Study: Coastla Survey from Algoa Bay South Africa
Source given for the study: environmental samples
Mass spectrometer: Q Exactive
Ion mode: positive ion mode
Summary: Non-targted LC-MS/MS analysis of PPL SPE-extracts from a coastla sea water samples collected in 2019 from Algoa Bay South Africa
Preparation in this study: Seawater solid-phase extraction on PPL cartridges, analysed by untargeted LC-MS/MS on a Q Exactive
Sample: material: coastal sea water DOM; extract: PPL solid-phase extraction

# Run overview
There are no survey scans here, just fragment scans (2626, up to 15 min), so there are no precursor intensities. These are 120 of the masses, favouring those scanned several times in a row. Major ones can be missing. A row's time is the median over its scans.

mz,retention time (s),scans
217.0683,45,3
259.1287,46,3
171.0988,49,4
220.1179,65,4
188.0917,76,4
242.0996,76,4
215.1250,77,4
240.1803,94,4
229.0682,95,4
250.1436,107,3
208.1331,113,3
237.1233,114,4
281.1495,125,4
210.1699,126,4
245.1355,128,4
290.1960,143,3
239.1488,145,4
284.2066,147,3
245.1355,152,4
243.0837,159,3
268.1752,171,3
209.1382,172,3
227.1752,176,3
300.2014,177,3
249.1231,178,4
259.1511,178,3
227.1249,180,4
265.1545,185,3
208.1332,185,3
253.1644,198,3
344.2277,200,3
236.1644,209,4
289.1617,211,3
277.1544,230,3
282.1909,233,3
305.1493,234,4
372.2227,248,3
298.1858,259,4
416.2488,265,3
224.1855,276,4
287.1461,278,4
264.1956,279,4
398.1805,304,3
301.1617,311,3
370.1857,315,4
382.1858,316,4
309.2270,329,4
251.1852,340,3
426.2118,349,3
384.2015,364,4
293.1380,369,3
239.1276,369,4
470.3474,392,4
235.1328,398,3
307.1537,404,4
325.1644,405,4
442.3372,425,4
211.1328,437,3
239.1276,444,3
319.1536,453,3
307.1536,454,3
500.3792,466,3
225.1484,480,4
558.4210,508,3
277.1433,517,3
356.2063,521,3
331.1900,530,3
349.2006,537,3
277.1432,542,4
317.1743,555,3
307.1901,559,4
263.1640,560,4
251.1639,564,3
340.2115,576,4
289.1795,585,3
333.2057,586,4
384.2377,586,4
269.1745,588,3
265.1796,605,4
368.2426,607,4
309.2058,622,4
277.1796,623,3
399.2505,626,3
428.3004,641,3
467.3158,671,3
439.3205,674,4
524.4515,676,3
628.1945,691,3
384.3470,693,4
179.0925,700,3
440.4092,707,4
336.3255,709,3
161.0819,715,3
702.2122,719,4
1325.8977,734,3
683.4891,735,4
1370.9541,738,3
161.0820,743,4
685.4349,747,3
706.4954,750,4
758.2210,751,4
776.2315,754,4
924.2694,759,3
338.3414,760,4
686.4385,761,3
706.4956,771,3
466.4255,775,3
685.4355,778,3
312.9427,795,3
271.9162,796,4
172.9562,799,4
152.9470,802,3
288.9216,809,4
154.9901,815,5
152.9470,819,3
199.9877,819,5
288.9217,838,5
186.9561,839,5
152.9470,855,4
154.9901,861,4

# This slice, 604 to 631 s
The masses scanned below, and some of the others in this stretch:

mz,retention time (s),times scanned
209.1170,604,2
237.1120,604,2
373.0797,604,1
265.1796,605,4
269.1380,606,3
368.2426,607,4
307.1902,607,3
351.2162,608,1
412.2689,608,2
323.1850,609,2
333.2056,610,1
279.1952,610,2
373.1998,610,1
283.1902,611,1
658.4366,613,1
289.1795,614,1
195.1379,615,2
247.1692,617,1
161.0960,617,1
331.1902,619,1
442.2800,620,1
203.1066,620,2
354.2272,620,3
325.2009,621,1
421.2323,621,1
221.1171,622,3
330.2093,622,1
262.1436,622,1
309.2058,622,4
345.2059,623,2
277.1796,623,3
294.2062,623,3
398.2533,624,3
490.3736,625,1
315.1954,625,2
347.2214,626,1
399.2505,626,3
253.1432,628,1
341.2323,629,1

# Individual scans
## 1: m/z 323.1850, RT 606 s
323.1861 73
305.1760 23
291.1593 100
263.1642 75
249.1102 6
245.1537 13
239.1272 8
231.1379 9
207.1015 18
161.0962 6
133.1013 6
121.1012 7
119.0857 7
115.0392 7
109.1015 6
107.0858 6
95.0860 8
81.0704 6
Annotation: Ion formula C18H27O5+; adduct and structure open.
Peaks: 81.0704: C6H9+; 95.0860: C7H11+; 107.0858: C8H11+; 109.1015: C8H13+; 115.0392: C5H7O3+; 119.0857: C9H11+; 121.1012: C9H13+; 161.0962: C11H13O+; 207.1015: C12H15O3+; 231.1379: C15H19O2+ (loss of C3H8O3); 239.1272: C13H19O4+ (loss of C5H8O); 245.1537: C16H21O2+ (loss of C2H6O3); 263.1642: C16H23O3+ (loss of C2H4O2); 291.1593: C17H23O4+ (loss of CH4O); 305.1760: C18H25O4+ (loss of H2O); 323.1861: C18H27O5+ precursor

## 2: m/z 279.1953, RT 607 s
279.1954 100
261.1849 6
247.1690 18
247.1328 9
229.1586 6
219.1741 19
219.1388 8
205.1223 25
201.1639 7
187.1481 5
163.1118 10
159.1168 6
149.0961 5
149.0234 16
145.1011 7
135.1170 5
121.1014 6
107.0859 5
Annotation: Ion formula C17H27O3+; adduct and structure open.
Peaks: 107.0859: C8H11+; 121.1014: C9H13+; 135.1170: C10H15+; 145.1011: C11H13+; 149.0961: C10H13O+; 159.1168: C12H15+; 163.1118: C11H15O+; 187.1481: C14H19+ (loss of C3H8O3); 201.1639: C15H21+ (loss of C2H6O3); 205.1223: C13H17O2+ (loss of C4H10O); 219.1388: C14H19O2+ (loss of C3H8O); 219.1741: C15H23O+ (loss of C2H4O2); 229.1586: C16H21O+; 247.1690: C16H23O2+ (loss of CH4O); 261.1849: C17H25O2+ (loss of H2O); 279.1954: C17H27O3+ precursor

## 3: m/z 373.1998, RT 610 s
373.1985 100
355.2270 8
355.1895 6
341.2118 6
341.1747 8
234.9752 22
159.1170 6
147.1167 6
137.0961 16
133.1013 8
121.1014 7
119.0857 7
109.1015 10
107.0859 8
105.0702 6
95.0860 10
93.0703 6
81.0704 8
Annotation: Neutral losses: H2O to 355.1895, CH4O to 341.1747. Fragments with one fitting formula: 159.1170 C12H15+, 147.1167 C11H15+, 137.0961 C9H13O+, 121.1014 C9H13+, 119.0857 C9H11+, 109.1015 C8H13+, 107.0859 C8H11+, 105.0702 C8H9+, 95.0860 C7H11+, 93.0703 C7H9+, 81.0704 C6H9+.

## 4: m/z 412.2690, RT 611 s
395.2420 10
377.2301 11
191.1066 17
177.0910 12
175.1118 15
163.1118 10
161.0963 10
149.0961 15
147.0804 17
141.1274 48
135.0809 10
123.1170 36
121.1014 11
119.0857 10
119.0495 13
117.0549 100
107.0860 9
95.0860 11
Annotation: Likely formula C22H34O6 ([M+NH4]+, ion C22H38NO6+).
Peaks: 95.0860: C7H11+; 107.0860: C8H11+; 117.0549: C5H9O3+; 119.0495: C8H7O+; 119.0857: C9H11+; 121.1014: C9H13+; 123.1170: C9H15+; 135.0809: C9H11O+; 141.1274: C9H17O+; 147.0804: C10H11O+; 149.0961: C10H13O+; 161.0963: C11H13O+; 163.1118: C11H15O+; 175.1118: C12H15O+; 177.0910: C11H13O2+; 191.1066: C12H15O2+; 395.2420: C22H35O6+ (loss of NH3)

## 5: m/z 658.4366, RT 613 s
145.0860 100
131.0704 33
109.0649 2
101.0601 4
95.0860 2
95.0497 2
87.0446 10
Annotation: Likely formula C31H60O13 ([M+NH4]+, ion C31H64NO13+). Likely class: Carboxylic acids and derivatives.
Peaks: 87.0446: C4H7O2+; 101.0601: C5H9O2+; 131.0704: C6H11O3+; 145.0860: C7H13O3+

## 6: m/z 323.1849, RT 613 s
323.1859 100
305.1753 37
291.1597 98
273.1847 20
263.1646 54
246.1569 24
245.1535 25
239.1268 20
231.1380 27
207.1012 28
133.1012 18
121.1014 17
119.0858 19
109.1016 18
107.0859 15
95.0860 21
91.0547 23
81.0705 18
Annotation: Likely formula C18H26O5 ([M+H]+, ion C18H27O5+).
Peaks: 81.0705: C6H9+; 91.0547: C7H7+; 95.0860: C7H11+; 107.0859: C8H11+; 109.1016: C8H13+; 119.0858: C9H11+; 121.1014: C9H13+; 207.1012: C12H15O3+; 231.1380: C15H19O2+ (loss of C3H8O3); 245.1535: C16H21O2+ (loss of C2H6O3); 263.1646: C16H23O3+ (loss of C2H4O2); 291.1597: C17H23O4+ (loss of CH4O); 305.1753: C18H25O4+ (loss of H2O); 323.1859: C18H27O5+ precursor

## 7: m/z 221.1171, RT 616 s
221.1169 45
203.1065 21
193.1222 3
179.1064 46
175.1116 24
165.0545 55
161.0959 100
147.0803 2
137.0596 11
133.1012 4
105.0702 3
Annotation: Ion formula C13H17O3+; adduct and structure open.
Peaks: 137.0596: C8H9O2+ (loss of C5H8O); 161.0959: C11H13O+ (loss of C2H4O2); 165.0545: C9H9O3+ (loss of C4H8); 175.1116: C12H15O+ (loss of CH2O2); 179.1064: C11H15O2+ (loss of C2H2O); 203.1065: C13H15O2+ (loss of H2O); 221.1169: C13H17O3+ precursor

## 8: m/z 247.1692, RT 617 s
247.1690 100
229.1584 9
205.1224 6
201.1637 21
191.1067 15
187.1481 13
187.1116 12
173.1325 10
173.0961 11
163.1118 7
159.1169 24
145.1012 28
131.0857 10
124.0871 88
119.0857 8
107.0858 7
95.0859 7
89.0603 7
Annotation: Ion formula C16H23O2+; adduct and structure open.
Peaks: 95.0859: C7H11+; 107.0858: C8H11+; 119.0857: C9H11+; 131.0857: C10H11+; 145.1012: C11H13+; 159.1169: C12H15+ (loss of C4H8O2); 163.1118: C11H15O+ (loss of C5H8O); 173.0961: C12H13O+ (loss of C4H10O); 173.1325: C13H17+ (loss of C3H6O2); 187.1116: C13H15O+ (loss of C3H8O); 187.1481: C14H19+ (loss of C2H4O2); 191.1067: C12H15O2+ (loss of C4H8); 201.1637: C15H21+ (loss of CH2O2); 205.1224: C13H17O2+ (loss of C3H6); 229.1584: C16H21O+ (loss of H2O); 247.1690: C16H23O2+ precursor

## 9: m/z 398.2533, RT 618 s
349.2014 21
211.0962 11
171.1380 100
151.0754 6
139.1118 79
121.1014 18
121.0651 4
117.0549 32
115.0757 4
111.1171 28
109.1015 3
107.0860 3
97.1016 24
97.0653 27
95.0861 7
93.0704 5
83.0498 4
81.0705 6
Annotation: Likely formula C21H32O6 ([M+NH4]+, ion C21H36NO6+).
Peaks: 81.0705: C6H9+; 93.0704: C7H9+; 95.0861: C7H11+; 97.0653: C6H9O+; 97.1016: C7H13+; 111.1171: C8H15+; 115.0757: C6H11O2+; 117.0549: C5H9O3+; 121.1014: C9H13+; 139.1118: C9H15O+; 151.0754: C9H11O2+; 171.1380: C10H19O2+; 211.0962: C11H15O4+; 349.2014: C20H29O5+

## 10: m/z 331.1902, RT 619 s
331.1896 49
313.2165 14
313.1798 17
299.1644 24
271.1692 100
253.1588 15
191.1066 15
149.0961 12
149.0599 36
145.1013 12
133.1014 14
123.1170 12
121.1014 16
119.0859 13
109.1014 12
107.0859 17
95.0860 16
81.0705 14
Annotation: Ion formula C20H27O4+; adduct and structure open.
Peaks: 81.0705: C6H9+; 95.0860: C7H11+; 107.0859: C8H11+; 109.1014: C8H13+; 119.0859: C9H11+; 121.1014: C9H13+; 123.1170: C9H15+; 145.1013: C11H13+; 149.0599: C9H9O2+; 149.0961: C10H13O+; 191.1066: C12H15O2+; 253.1588: C18H21O+ (loss of C2H6O3); 271.1692: C18H23O2+ (loss of C2H4O2); 299.1644: C19H23O3+ (loss of CH4O); 313.1798: C20H25O3+ (loss of H2O); 331.1896: C20H27O4+ precursor

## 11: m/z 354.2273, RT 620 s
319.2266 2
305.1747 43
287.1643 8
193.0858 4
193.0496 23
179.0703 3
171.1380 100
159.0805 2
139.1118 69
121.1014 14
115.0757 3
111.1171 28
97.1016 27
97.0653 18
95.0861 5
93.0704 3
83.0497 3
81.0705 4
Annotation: Likely formula C19H28O5 ([M+NH4]+, ion C19H32NO5+).
Peaks: 81.0705: C6H9+; 95.0861: C7H11+; 97.0653: C6H9O+; 97.1016: C7H13+; 111.1171: C8H15+; 121.1014: C9H13+; 139.1118: C9H15O+; 171.1380: C10H19O2+; 193.0496: C10H9O4+; 193.0858: C11H13O3+; 287.1643: C18H23O3+; 305.1747: C18H25O4+

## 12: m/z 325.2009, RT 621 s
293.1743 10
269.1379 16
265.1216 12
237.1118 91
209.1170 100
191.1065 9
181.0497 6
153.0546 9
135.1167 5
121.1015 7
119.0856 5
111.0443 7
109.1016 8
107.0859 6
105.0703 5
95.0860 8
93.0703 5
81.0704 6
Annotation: Ion formula probably C18H29O5+.
Peaks: 81.0704: C6H9+; 93.0703: C7H9+; 95.0860: C7H11+; 105.0703: C8H9+; 107.0859: C8H11+; 109.1016: C8H13+; 111.0443: C6H7O2+; 119.0856: C9H11+; 121.1015: C9H13+; 135.1167: C10H15+; 153.0546: C8H9O3+; 181.0497: C9H9O4+; 191.1065: C12H15O2+; 209.1170: C12H17O3+; 237.1118: C13H17O4+ (loss of C5H12O); 269.1379: C14H21O5+ (loss of C4H8); 293.1743: C17H25O4+ (loss of CH4O)

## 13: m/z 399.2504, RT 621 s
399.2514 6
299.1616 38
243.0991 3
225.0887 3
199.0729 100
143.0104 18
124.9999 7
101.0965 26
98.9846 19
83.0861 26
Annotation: Neutral formula C18H39O7P ([M+H]+); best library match Tri(butoxyethyl)phosphate, SMILES CCCCOCCOP(=O)(OCCOCCCC)OCCOCCCC. (Organic acids and derivatives > Organic phosphoric acids and derivatives).
Peaks: 83.0861: C6H11+; 98.9846: H4O4P+; 101.0965: C6H13O+ (piece *CCOCCCC); 124.9999: C2H6O4P+; 143.0104: C2H8O5P+; 199.0729: C6H16O5P+; 225.0887: C8H18O5P+; 243.0991: C8H20O6P+; 299.1616: C12H28O6P+ (piece *OP(=O)(OCCOCCCC)OCCOCCCC); 399.2514: C18H40O7P+ precursor

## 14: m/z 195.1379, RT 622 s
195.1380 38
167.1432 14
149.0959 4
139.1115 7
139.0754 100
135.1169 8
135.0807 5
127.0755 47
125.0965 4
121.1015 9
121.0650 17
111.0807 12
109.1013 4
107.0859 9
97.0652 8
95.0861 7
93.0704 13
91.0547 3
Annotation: Ion formula C12H19O2+; adduct and structure open.
Peaks: 93.0704: C7H9+; 95.0861: C7H11+; 97.0652: C6H9O+ (loss of C6H10O); 107.0859: C8H11+ (loss of C4H8O2); 111.0807: C7H11O+ (loss of C5H8O); 121.0650: C8H9O+ (loss of C4H10O); 121.1015: C9H13+ (loss of C3H6O2); 127.0755: C7H11O2+ (loss of C5H8); 135.0807: C9H11O+ (loss of C3H8O); 135.1169: C10H15+ (loss of C2H4O2); 139.0754: C8H11O2+ (loss of C4H8); 139.1115: C9H15O+ (loss of C3H4O); 167.1432: C11H19O+ (loss of CO); 195.1380: C12H19O2+ precursor

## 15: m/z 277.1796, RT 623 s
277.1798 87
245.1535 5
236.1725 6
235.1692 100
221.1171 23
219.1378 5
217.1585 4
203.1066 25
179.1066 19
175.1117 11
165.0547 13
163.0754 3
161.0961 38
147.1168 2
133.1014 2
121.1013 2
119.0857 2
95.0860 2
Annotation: Ion formula C17H25O3+; adduct and structure open.
Peaks: 161.0961: C11H13O+; 165.0547: C9H9O3+; 175.1117: C12H15O+; 179.1066: C11H15O2+ (loss of C6H10O); 203.1066: C13H15O2+ (loss of C4H10O); 217.1585: C15H21O+ (loss of C2H4O2); 219.1378: C14H19O2+ (loss of C3H6O); 221.1171: C13H17O3+ (loss of C4H8); 235.1692: C15H23O2+ (loss of C2H2O); 245.1535: C16H21O2+ (loss of CH4O); 277.1798: C17H25O3+ precursor

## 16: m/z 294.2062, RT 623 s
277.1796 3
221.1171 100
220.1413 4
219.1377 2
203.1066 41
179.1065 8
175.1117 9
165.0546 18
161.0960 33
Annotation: Ion formula C17H28NO3+; adduct and structure open.
Peaks: 161.0960: C11H13O+; 165.0546: C9H9O3+; 175.1117: C12H15O+; 179.1065: C11H15O2+; 221.1171: C13H17O3+ (loss of C4H11N)

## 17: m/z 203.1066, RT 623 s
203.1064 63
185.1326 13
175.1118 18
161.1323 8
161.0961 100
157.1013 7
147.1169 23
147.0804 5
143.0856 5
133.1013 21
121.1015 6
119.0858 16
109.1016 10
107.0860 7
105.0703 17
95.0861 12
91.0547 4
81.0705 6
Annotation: Ion formula C13H15O2+; adduct and structure open.
Peaks: 81.0705: C6H9+; 91.0547: C7H7+; 95.0861: C7H11+; 105.0703: C8H9+ (loss of C5H6O2); 107.0860: C8H11+ (loss of C5H4O2); 119.0858: C9H11+ (loss of C4H4O2); 121.1015: C9H13+ (loss of C4H2O2); 143.0856: C11H11+ (loss of C2H4O2); 147.0804: C10H11O+ (loss of C3H4O); 147.1169: C11H15+ (loss of C2O2); 157.1013: C12H13+ (loss of CH2O2); 161.0961: C11H13O+ (loss of C2H2O); 175.1118: C12H15O+ (loss of CO); 203.1064: C13H15O2+ precursor

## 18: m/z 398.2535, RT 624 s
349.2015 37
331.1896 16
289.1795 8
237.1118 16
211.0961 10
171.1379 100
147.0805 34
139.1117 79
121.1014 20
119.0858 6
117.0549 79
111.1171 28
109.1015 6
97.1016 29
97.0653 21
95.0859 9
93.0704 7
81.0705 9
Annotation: Likely formula C21H32O6 ([M+NH4]+, ion C21H36NO6+).
Peaks: 81.0705: C6H9+; 93.0704: C7H9+; 95.0859: C7H11+; 97.0653: C6H9O+; 97.1016: C7H13+; 109.1015: C8H13+; 111.1171: C8H15+; 117.0549: C5H9O3+; 119.0858: C9H11+; 121.1014: C9H13+; 139.1117: C9H15O+; 147.0805: C10H11O+; 171.1379: C10H19O2+; 211.0961: C11H15O4+; 237.1118: C13H17O4+; 289.1795: C18H25O3+; 349.2015: C20H29O5+

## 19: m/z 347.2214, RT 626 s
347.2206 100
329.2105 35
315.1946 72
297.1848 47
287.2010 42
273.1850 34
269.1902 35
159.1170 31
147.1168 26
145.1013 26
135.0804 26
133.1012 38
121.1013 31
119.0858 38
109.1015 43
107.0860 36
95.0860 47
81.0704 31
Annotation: Ion formula C21H31O4+; adduct and structure open.
Peaks: 81.0704: C6H9+; 95.0860: C7H11+; 107.0860: C8H11+; 109.1015: C8H13+; 119.0858: C9H11+; 121.1013: C9H13+; 135.0804: C9H11O+; 145.1013: C11H13+; 147.1168: C11H15+; 159.1170: C12H15+; 269.1902: C19H25O+ (loss of C2H6O3); 273.1850: C18H25O2+ (loss of C3H6O2); 287.2010: C19H27O2+ (loss of C2H4O2); 297.1848: C20H25O2+; 329.2105: C21H29O3+ (loss of H2O); 347.2206: C21H31O4+ precursor

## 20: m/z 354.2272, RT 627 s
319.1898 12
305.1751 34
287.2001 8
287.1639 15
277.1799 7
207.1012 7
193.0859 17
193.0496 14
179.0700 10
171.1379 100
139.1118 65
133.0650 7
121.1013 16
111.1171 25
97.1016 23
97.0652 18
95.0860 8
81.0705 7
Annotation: Likely formula C19H28O5 ([M+NH4]+, ion C19H32NO5+).
Peaks: 81.0705: C6H9+; 95.0860: C7H11+; 97.0652: C6H9O+; 97.1016: C7H13+; 111.1171: C8H15+; 121.1013: C9H13+; 133.0650: C9H9O+; 139.1118: C9H15O+; 171.1379: C10H19O2+; 179.0700: C10H11O3+; 193.0496: C10H9O4+; 193.0859: C11H13O3+; 207.1012: C12H15O3+; 277.1799: C17H25O3+ (loss of C2H7NO2); 287.1639: C18H23O3+; 305.1751: C18H25O4+; 319.1898: C19H27O4+ (loss of H2O + NH3)

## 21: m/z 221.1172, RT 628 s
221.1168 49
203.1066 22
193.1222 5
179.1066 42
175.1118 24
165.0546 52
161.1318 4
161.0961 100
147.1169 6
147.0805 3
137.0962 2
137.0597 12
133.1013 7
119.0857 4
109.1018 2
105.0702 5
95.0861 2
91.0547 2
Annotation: Ion formula C13H17O3+; adduct and structure open.
Peaks: 105.0702: C8H9+; 137.0597: C8H9O2+ (loss of C5H8O); 147.1169: C11H15+ (loss of C2H2O3); 161.0961: C11H13O+ (loss of C2H4O2); 165.0546: C9H9O3+ (loss of C4H8); 175.1118: C12H15O+ (loss of CH2O2); 179.1066: C11H15O2+ (loss of C2H2O); 193.1222: C12H17O2+ (loss of CO); 203.1066: C13H15O2+ (loss of H2O); 221.1168: C13H17O3+ precursor

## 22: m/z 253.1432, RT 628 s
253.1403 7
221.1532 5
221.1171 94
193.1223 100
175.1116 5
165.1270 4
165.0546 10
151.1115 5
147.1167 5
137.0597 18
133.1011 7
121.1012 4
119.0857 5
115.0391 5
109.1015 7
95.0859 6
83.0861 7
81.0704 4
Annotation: Ion formula C14H21O4+; adduct and structure open.
Peaks: 81.0704: C6H9+; 83.0861: C6H11+; 95.0859: C7H11+; 109.1015: C8H13+; 115.0391: C5H7O3+; 119.0857: C9H11+; 121.1012: C9H13+; 137.0597: C8H9O2+; 147.1167: C11H15+; 151.1115: C10H15O+; 165.0546: C9H9O3+ (loss of C5H12O); 165.1270: C11H17O+ (loss of C3H4O3); 175.1116: C12H15O+ (loss of C2H6O3); 193.1223: C12H17O2+ (loss of C2H4O2); 221.1171: C13H17O3+ (loss of CH4O)

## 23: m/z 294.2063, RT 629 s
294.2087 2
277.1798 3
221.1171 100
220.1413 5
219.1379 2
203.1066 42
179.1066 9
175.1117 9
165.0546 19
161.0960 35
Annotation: Ion formula C17H28NO3+; adduct and structure open. Likely class: Benzene and substituted derivatives.
Peaks: 161.0960: C11H13O+; 165.0546: C9H9O3+; 175.1117: C12H15O+; 179.1066: C11H15O2+; 221.1171: C13H17O3+ (loss of C4H11N); 294.2087: C17H28NO3+ precursor

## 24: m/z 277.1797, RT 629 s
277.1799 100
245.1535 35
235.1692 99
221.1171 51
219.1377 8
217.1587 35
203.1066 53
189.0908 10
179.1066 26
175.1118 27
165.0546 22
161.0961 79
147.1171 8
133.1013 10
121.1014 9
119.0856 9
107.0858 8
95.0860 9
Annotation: Ion formula C17H25O3+; adduct and structure open.
Peaks: 95.0860: C7H11+; 107.0858: C8H11+; 119.0856: C9H11+; 121.1014: C9H13+; 147.1171: C11H15+; 161.0961: C11H13O+; 165.0546: C9H9O3+; 175.1118: C12H15O+; 179.1066: C11H15O2+ (loss of C6H10O); 189.0908: C12H13O2+ (loss of C5H12O); 203.1066: C13H15O2+ (loss of C4H10O); 217.1587: C15H21O+ (loss of C2H4O2); 219.1377: C14H19O2+ (loss of C3H6O); 221.1171: C13H17O3+ (loss of C4H8); 235.1692: C15H23O2+ (loss of C2H2O); 245.1535: C16H21O2+ (loss of CH4O); 277.1799: C17H25O3+ precursor

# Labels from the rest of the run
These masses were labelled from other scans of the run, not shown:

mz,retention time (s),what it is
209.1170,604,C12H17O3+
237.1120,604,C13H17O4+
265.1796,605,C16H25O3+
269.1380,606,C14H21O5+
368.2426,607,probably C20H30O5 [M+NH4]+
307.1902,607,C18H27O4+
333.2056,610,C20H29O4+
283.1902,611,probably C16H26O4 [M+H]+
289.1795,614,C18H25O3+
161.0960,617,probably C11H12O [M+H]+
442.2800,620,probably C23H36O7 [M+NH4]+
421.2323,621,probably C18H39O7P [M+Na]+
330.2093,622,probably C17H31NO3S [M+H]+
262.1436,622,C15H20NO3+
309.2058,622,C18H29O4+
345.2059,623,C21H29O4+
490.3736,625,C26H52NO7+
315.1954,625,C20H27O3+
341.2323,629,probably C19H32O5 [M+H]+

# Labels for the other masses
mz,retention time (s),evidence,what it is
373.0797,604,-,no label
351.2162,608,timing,probably [M+H]+ of the molecule that gives 368.2426 (C20H30O5)
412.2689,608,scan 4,probably C22H34O6 [M+NH4]+
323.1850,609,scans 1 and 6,probably C18H26O5 [M+H]+
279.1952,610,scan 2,C17H27O3+
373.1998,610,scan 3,no label
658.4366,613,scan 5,probably C31H60O13 [M+NH4]+
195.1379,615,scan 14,C12H19O2+
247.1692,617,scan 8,C16H23O2+
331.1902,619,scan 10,C20H27O4+
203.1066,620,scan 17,C13H15O2+
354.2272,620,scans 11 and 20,probably C19H28O5 [M+NH4]+
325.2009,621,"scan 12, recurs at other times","tentatively C18H29O5+ (perhaps background, or a peak's tail)"
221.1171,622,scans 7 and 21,C13H17O3+
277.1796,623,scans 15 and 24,C17H25O3+
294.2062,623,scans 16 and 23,C17H28NO3+
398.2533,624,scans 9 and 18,probably C21H32O6 [M+NH4]+
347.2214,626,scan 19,C21H31O4+
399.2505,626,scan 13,"putatively Tri(butoxyethyl)phosphate, C18H39O7P [M+H]+, usually a lab contaminant"
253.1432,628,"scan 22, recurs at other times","C14H21O4+ (perhaps background, or a peak's tail)"

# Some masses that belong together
- At 607 s, 2 masses probably come from one molecule, C20H30O5: 368.2426 [M+NH4]+ and 351.2162 [M+H]+.